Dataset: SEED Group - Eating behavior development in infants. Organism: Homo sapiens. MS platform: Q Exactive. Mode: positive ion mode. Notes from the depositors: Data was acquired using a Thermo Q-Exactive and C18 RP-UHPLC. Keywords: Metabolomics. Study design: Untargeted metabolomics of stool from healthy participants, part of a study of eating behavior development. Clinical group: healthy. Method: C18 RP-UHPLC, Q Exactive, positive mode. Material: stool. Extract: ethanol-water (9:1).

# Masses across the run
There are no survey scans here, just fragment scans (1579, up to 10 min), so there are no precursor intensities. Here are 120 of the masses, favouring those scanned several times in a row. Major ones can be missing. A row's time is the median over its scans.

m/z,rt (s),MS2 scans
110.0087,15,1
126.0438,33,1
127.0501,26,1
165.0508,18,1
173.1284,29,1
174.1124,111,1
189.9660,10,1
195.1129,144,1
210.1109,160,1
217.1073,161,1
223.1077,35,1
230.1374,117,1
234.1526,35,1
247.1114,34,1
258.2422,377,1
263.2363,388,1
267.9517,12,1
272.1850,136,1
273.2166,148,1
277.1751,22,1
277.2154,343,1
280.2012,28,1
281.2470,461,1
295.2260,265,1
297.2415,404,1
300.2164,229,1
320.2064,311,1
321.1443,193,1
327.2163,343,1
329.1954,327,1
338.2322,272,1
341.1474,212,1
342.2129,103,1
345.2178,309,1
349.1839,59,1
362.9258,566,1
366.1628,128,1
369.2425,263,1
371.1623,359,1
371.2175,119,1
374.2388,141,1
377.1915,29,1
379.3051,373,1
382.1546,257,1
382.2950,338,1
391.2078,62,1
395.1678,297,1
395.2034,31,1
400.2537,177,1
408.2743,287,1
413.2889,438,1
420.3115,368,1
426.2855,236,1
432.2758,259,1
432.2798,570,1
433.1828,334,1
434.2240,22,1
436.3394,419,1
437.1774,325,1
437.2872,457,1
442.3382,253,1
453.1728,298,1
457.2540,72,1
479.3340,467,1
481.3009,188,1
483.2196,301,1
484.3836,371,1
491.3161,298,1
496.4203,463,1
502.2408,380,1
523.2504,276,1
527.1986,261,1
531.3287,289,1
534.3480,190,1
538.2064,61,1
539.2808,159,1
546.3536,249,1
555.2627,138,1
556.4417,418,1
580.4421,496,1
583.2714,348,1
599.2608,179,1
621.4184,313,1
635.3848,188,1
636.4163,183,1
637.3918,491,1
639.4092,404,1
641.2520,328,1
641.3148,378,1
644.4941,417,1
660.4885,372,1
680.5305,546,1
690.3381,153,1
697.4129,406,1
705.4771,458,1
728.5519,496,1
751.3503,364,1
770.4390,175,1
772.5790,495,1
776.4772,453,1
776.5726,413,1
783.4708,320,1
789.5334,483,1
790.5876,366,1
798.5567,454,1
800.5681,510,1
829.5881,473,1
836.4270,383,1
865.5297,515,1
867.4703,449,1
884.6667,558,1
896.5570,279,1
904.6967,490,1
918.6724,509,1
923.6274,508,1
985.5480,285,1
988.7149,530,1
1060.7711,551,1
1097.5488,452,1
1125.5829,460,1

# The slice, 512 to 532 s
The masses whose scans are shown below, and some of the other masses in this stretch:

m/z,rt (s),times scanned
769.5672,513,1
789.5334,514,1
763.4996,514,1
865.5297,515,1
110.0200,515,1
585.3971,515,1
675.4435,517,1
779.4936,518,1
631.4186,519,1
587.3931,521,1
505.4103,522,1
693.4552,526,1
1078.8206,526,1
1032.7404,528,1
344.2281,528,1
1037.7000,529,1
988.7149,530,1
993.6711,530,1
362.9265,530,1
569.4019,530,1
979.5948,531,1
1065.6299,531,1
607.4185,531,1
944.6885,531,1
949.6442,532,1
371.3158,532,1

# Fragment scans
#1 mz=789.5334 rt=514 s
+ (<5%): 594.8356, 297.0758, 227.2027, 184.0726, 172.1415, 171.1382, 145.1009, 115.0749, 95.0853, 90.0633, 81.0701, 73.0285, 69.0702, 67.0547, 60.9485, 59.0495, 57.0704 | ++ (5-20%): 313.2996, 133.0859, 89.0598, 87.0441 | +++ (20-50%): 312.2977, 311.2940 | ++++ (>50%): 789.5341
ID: C40H78NaO13+; most likely C40H78O13 as [M+Na]+. No structure assigned. Confidence 0.90. Likely class: Glycerolipids. This ion alone may not settle the call.
Annotated peaks: 789.5341 precursor | 311.2940 C20H39O2+ | 171.1382 C10H19O2+ | 145.1009 C11H13+ | 115.0749 C6H11O2+ | 95.0853 C7H11+ | 89.0598 C4H9O2+ | 87.0441 C4H7O2+ | 81.0701 C6H9+ | 73.0285 C3H5O2+ | 69.0702 C5H9+ | 67.0547 C5H7+ | 59.0495 C3H7O+ | 57.0704 C4H9+

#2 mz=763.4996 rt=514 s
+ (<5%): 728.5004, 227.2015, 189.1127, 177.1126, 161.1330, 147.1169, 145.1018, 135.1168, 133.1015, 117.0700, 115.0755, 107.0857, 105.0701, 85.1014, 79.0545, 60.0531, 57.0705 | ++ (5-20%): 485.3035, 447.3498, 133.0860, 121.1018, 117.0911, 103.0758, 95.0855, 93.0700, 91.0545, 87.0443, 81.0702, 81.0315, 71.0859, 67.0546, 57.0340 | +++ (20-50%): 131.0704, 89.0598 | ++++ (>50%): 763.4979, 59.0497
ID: Fragments with one fitting formula: 135.1168 C10H15+, 131.0704 C6H11O3+, 121.1018 C9H13+, 117.0911 C6H13O2+, 107.0857 C8H11+, 103.0758 C5H11O2+, 95.0855 C7H11+, 93.0700 C7H9+, 91.0545 C7H7+, 89.0598 C4H9O2+, 87.0443 C4H7O2+, 85.1014 C6H13+, 81.0702 C6H9+, 79.0545 C6H7+, 71.0859 C5H11+, 67.0546 C5H7+, 59.0497 C3H7O+, 57.0340 C3H5O+. Possible markers: 89.0598 (polyethylene glycol unit).

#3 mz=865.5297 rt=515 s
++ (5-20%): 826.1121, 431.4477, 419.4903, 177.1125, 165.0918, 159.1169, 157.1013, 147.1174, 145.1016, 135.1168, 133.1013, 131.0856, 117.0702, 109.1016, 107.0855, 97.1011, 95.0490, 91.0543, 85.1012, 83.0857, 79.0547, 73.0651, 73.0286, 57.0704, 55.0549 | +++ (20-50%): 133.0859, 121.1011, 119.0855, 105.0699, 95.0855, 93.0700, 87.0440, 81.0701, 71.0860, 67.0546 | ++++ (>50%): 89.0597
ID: Fragments with one fitting formula: 165.0918 C10H13O2+, 159.1169 C12H15+, 157.1013 C12H13+, 147.1174 C11H15+, 145.1016 C11H13+, 135.1168 C10H15+, 131.0856 C10H11+, 121.1011 C9H13+, 119.0855 C9H11+, 117.0702 C9H9+, 109.1016 C8H13+, 107.0855 C8H11+, 105.0699 C8H9+, 97.1011 C7H13+, 95.0855 C7H11+, 93.0700 C7H9+, 91.0543 C7H7+, 89.0597 C4H9O2+, 87.0440 C4H7O2+, 85.1012 C6H13+, 83.0857 C6H11+, 81.0701 C6H9+, 79.0547 C6H7+, 73.0651 C4H9O+, 73.0286 C3H5O2+, 71.0860 C5H11+, 67.0546 C5H7+, 57.0704 C4H9+, 55.0549 C4H7+. Possible markers: 89.0597 (polyethylene glycol unit).

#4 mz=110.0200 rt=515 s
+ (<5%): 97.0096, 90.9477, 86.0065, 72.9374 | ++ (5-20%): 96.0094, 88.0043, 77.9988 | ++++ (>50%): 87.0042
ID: Likely inorganic or metal-containing ion. A better scan would help confirm this. Confidence 0.89.

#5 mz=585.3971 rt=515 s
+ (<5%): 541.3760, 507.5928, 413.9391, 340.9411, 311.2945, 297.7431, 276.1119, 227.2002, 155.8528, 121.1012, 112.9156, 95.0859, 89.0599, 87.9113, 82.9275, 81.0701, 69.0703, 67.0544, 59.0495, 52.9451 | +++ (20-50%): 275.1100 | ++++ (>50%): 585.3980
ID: Tentatively CCCCCCCCCCCCCCCCCC(=O)OCCOCCOCCOCCOCCOCC(=O)O or a related isomer (C30H58O9, [M+Na]+). Confidence 0.64.
Annotated peaks: 585.3980 precursor | 275.1100 C10H20NaO7+ | 95.0859 C7H11+ | 89.0599 C4H9O2+ | 59.0495 C3H7O+

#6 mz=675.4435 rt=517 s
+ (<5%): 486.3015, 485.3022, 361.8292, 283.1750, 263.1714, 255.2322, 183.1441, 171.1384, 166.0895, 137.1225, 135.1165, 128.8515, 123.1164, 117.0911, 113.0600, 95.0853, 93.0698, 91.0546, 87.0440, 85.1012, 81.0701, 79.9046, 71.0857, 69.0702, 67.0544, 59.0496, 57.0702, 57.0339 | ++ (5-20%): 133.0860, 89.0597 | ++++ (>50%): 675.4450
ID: Fragments with one fitting formula: 171.1384 C10H19O2+, 135.1165 C10H15+, 117.0911 C6H13O2+, 113.0600 C6H9O2+, 95.0853 C7H11+, 93.0698 C7H9+, 91.0546 C7H7+, 89.0597 C4H9O2+, 87.0440 C4H7O2+, 85.1012 C6H13+, 81.0701 C6H9+, 71.0857 C5H11+, 69.0702 C5H9+, 67.0544 C5H7+, 59.0496 C3H7O+, 57.0702 C4H9+, 57.0339 C3H5O+. Possible markers: 89.0597 (polyethylene glycol unit).

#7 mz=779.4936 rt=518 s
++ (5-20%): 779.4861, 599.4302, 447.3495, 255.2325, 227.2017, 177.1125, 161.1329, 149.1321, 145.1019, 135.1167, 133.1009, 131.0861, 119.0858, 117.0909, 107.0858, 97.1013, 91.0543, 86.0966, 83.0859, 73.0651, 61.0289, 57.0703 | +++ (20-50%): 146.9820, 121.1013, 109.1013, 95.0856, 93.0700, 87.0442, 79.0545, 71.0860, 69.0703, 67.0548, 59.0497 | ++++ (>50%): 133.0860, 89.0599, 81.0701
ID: Fragments with one fitting formula: 161.1329 C12H17+, 149.1321 C11H17+, 145.1019 C11H13+, 135.1167 C10H15+, 131.0861 C10H11+, 121.1013 C9H13+, 119.0858 C9H11+, 109.1013 C8H13+, 107.0858 C8H11+, 97.1013 C7H13+, 95.0856 C7H11+, 93.0700 C7H9+, 91.0543 C7H7+, 89.0599 C4H9O2+, 87.0442 C4H7O2+, 86.0966 C5H12N+, 83.0859 C6H11+, 81.0701 C6H9+, 79.0545 C6H7+, 73.0651 C4H9O+, 71.0860 C5H11+, 69.0703 C5H9+, 67.0548 C5H7+, 61.0289 C2H5O2+, 59.0497 C3H7O+, 57.0703 C4H9+. Possible markers: 89.0599 (polyethylene glycol unit).

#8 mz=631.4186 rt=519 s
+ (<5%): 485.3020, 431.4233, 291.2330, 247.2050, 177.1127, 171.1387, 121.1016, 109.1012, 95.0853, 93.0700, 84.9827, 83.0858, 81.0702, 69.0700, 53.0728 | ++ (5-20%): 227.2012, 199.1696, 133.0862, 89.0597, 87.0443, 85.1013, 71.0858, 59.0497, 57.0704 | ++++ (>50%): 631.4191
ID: Fragments with one fitting formula: 171.1387 C10H19O2+, 121.1016 C9H13+, 109.1012 C8H13+, 95.0853 C7H11+, 93.0700 C7H9+, 89.0597 C4H9O2+, 87.0443 C4H7O2+, 85.1013 C6H13+, 83.0858 C6H11+, 81.0702 C6H9+, 71.0858 C5H11+, 69.0700 C5H9+, 59.0497 C3H7O+, 57.0704 C4H9+. Possible markers: 89.0597 (polyethylene glycol unit). Formula candidates: C37H59O8+, score 0.44.

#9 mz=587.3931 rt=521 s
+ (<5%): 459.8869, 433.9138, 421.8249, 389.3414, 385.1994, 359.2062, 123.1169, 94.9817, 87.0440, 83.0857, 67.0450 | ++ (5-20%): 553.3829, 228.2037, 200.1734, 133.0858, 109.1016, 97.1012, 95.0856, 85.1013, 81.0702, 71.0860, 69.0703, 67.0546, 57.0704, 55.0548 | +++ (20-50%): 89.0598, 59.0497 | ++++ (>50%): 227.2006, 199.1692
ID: Formula candidates: C35H55O7+, score 0.72. If C35H55O7+: assigned ions: 389.3414 C26H45O2+, 385.1994 C23H29O5+, 359.2062 C18H31O7+, 227.2006 C14H27O2+, 199.1692 C12H23O2+, 123.1169 C9H15+, 109.1016 C8H13+, 97.1012 C7H13+, 95.0856 C7H11+, 85.1013 C6H13+, 83.0857 C6H11+, 81.0702 C6H9+, 71.0860 C5H11+, 69.0703 C5H9+, 67.0546 C5H7+, 59.0497 C3H7O+, 57.0704 C4H9+, 55.0548 C4H7+.

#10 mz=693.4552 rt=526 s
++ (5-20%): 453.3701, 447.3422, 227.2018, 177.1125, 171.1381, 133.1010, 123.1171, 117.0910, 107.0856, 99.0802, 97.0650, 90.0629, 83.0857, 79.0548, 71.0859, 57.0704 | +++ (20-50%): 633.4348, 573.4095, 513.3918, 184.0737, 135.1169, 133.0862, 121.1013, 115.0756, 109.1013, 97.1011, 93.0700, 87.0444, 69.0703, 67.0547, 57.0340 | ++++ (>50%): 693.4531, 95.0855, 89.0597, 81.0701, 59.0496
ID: C37H66NaO10+; most likely C37H66O10 as [M+Na]+. No structure assigned. Confidence 0.77.
Annotated peaks: 693.4531 precursor | 633.4348 C35H62NaO8+ | 573.4095 C33H58NaO6+ | 513.3918 C31H54NaO4+ | 453.3701 C29H50NaO2+ | 447.3422 C26H48NaO4+ | 227.2018 C14H27O2+ | 171.1381 C10H19O2+ | 135.1169 C10H15+ | 123.1171 C9H15+ | 121.1013 C9H13+ | 117.0910 C6H13O2+ | 115.0756 C6H11O2+ | 109.1013 C8H13+ | 107.0856 C8H11+ | 99.0802 C6H11O+ | 97.1011 C7H13+ | 97.0650 C6H9O+ | 95.0855 C7H11+ | 93.0700 C7H9+ | 87.0444 C4H7O2+ | 83.0857 C6H11+ | 81.0701 C6H9+ | 79.0548 C6H7+ | 71.0859 C5H11+ | 69.0703 C5H9+ | 67.0547 C5H7+ | 59.0496 C3H7O+ | 57.0704 C4H9+ | 57.0340 C3H5O+

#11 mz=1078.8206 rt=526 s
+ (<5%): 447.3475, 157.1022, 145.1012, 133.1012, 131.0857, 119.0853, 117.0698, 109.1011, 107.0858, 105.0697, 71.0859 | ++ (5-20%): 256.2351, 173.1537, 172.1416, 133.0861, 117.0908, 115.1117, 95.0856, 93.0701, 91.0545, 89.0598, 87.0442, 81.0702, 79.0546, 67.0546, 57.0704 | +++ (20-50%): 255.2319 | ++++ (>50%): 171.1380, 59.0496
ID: Fragments with one fitting formula: 173.1537 C10H21O2+, 171.1380 C10H19O2+, 115.1117 C7H15O+, 95.0856 C7H11+, 93.0701 C7H9+, 91.0545 C7H7+, 89.0598 C4H9O2+, 87.0442 C4H7O2+, 81.0702 C6H9+, 79.0546 C6H7+, 67.0546 C5H7+, 59.0496 C3H7O+, 57.0704 C4H9+. Possible markers: 89.0598 (polyethylene glycol unit).

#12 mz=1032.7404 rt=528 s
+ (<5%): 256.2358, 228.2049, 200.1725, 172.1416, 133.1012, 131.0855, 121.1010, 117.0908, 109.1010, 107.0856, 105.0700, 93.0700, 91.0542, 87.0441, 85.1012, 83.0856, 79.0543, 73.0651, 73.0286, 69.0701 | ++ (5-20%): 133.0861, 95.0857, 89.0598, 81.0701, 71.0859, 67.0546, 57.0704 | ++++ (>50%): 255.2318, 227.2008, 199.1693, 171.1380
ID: Fragments with one fitting formula: 171.1380 C10H19O2+, 95.0857 C7H11+, 89.0598 C4H9O2+, 81.0701 C6H9+, 71.0859 C5H11+, 67.0546 C5H7+, 57.0704 C4H9+. Possible markers: 89.0598 (polyethylene glycol unit).

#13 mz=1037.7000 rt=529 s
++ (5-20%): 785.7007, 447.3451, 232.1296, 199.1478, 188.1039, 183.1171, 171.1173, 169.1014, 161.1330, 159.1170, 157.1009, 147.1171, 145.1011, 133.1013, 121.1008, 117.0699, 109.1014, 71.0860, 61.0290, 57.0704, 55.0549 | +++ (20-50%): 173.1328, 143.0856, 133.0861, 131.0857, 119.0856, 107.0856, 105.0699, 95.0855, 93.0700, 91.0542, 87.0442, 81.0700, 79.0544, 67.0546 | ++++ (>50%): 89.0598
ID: Fragments with one fitting formula: 173.1328 C13H17+, 171.1173 C13H15+, 169.1014 C13H13+, 161.1330 C12H17+, 159.1170 C12H15+, 157.1009 C12H13+, 147.1171 C11H15+, 145.1011 C11H13+, 143.0856 C11H11+, 131.0857 C10H11+, 121.1008 C9H13+, 119.0856 C9H11+, 117.0699 C9H9+, 109.1014 C8H13+, 107.0856 C8H11+, 105.0699 C8H9+, 95.0855 C7H11+, 93.0700 C7H9+, 91.0542 C7H7+, 89.0598 C4H9O2+, 87.0442 C4H7O2+, 81.0700 C6H9+, 79.0544 C6H7+, 71.0860 C5H11+, 67.0546 C5H7+, 61.0290 C2H5O2+, 57.0704 C4H9+, 55.0549 C4H7+. Possible markers: 91.0542 (benzyl or tropylium), 89.0598 (polyethylene glycol unit).

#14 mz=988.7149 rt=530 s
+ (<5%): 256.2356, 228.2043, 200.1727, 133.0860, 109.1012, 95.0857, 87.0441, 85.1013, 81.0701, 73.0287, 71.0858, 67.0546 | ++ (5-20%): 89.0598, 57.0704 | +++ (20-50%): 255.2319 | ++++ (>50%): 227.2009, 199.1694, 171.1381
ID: C50H102NO17+; most likely C50H98O17 as [M+NH4]+. No structure assigned. Confidence 0.75.
Annotated peaks: 255.2319 C16H31O2+ | 227.2009 C14H27O2+ | 199.1694 C12H23O2+ | 171.1381 C10H19O2+ | 95.0857 C7H11+ | 89.0598 C4H9O2+ | 71.0858 C5H11+ | 57.0704 C4H9+
Chance of each structure for C50H98O17 [M+NH4]+: 0.16 CCCCCCCCCCCC(=O)OCCOCCOCCOCCOCCOCCOCCOCCOCCOCCOCCOCCOCCOCCOC(=O)CCCCCCCCC (in silico) | 0.84 something else

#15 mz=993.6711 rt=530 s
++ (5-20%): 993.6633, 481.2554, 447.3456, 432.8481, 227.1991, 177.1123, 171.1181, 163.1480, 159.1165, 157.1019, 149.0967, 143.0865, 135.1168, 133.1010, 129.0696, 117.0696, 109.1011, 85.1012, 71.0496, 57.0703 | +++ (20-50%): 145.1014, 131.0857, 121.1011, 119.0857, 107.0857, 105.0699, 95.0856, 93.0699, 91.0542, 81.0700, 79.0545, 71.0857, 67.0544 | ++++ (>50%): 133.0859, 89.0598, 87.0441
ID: Elutes with scan 14, and the two masses fit one molecule, C50H98O17, as [M+NH4]+ there and [M+Na]+ here. That would make the ion C50H98NaO17+.
Annotated peaks: 993.6633 precursor | 177.1123 C8H17O4+ | 163.1480 C12H19+ | 159.1165 C12H15+ | 157.1019 C12H13+ | 149.0967 C10H13O+ | 145.1014 C11H13+ | 143.0865 C11H11+ | 135.1168 C10H15+ | 131.0857 C10H11+ | 129.0696 C10H9+ | 121.1011 C9H13+ | 119.0857 C9H11+ | 117.0696 C9H9+ | 109.1011 C8H13+ | 107.0857 C8H11+ | 105.0699 C8H9+ | 95.0856 C7H11+ | 93.0699 C7H9+ | 91.0542 C7H7+ | 89.0598 C4H9O2+ | 87.0441 C4H7O2+ | 85.1012 C6H13+ | 81.0700 C6H9+ | 79.0545 C6H7+ | 71.0857 C5H11+ | 71.0496 C4H7O+ | 67.0544 C5H7+ | 57.0703 C4H9+

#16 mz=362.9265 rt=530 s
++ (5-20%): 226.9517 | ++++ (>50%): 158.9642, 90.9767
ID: Likely salt cluster ion. Confidence 0.94.

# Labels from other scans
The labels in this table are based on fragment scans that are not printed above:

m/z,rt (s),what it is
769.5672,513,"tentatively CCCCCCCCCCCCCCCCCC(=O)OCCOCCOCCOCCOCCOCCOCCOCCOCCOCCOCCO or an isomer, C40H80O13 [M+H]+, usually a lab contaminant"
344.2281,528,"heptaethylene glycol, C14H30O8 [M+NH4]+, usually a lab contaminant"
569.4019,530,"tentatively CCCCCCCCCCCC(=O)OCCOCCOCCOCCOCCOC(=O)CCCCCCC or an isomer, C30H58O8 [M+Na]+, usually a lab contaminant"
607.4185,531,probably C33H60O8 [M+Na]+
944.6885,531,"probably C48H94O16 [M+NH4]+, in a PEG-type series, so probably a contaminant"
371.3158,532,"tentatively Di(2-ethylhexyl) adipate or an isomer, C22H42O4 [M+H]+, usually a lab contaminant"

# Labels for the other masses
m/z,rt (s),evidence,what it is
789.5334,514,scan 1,probably C40H78O13 [M+Na]+
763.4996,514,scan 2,unassigned
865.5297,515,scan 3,unassigned
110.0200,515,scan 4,probably an inorganic or metal-containing ion
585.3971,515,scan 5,"tentatively CCCCCCCCCCCCCCCCCC(=O)OCCOCCOCCOCCOCCOCC(=O)O or an isomer, C30H58O9 [M+Na]+, usually a lab contaminant"
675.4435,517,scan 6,unassigned
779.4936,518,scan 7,unassigned
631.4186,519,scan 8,unassigned
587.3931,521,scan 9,unassigned
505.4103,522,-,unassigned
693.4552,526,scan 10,probably C37H66O10 [M+Na]+
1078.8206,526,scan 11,unassigned
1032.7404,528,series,"likely an ethoxylated polymer, one of a series with steps of C2H4O"
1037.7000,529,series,"likely an ethoxylated polymer, one of a series with steps of C2H4O"
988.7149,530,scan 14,"probably C50H98O17 [M+NH4]+, in a PEG-type series, so probably a contaminant"
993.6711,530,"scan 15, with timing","probably [M+Na]+ of the molecule that gives 988.7149 (C50H98O17), in a PEG-type series, so probably a contaminant"
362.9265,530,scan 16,probably a salt cluster ion
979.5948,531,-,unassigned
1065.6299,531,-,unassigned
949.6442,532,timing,"probably [M+Na]+ of the molecule that gives 944.6885 (C48H94O16), in a PEG-type series, so probably a contaminant"

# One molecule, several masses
- At 530 s, 2 masses probably come from one molecule, C50H98O17, in a PEG-type series, so probably a contaminant: 988.7149 [M+NH4]+ and 993.6711 [M+Na]+.
- At 531 s, 2 masses probably come from one molecule, C48H94O16, in a PEG-type series, so probably a contaminant: 944.6885 [M+NH4]+ and 949.6442 [M+Na]+.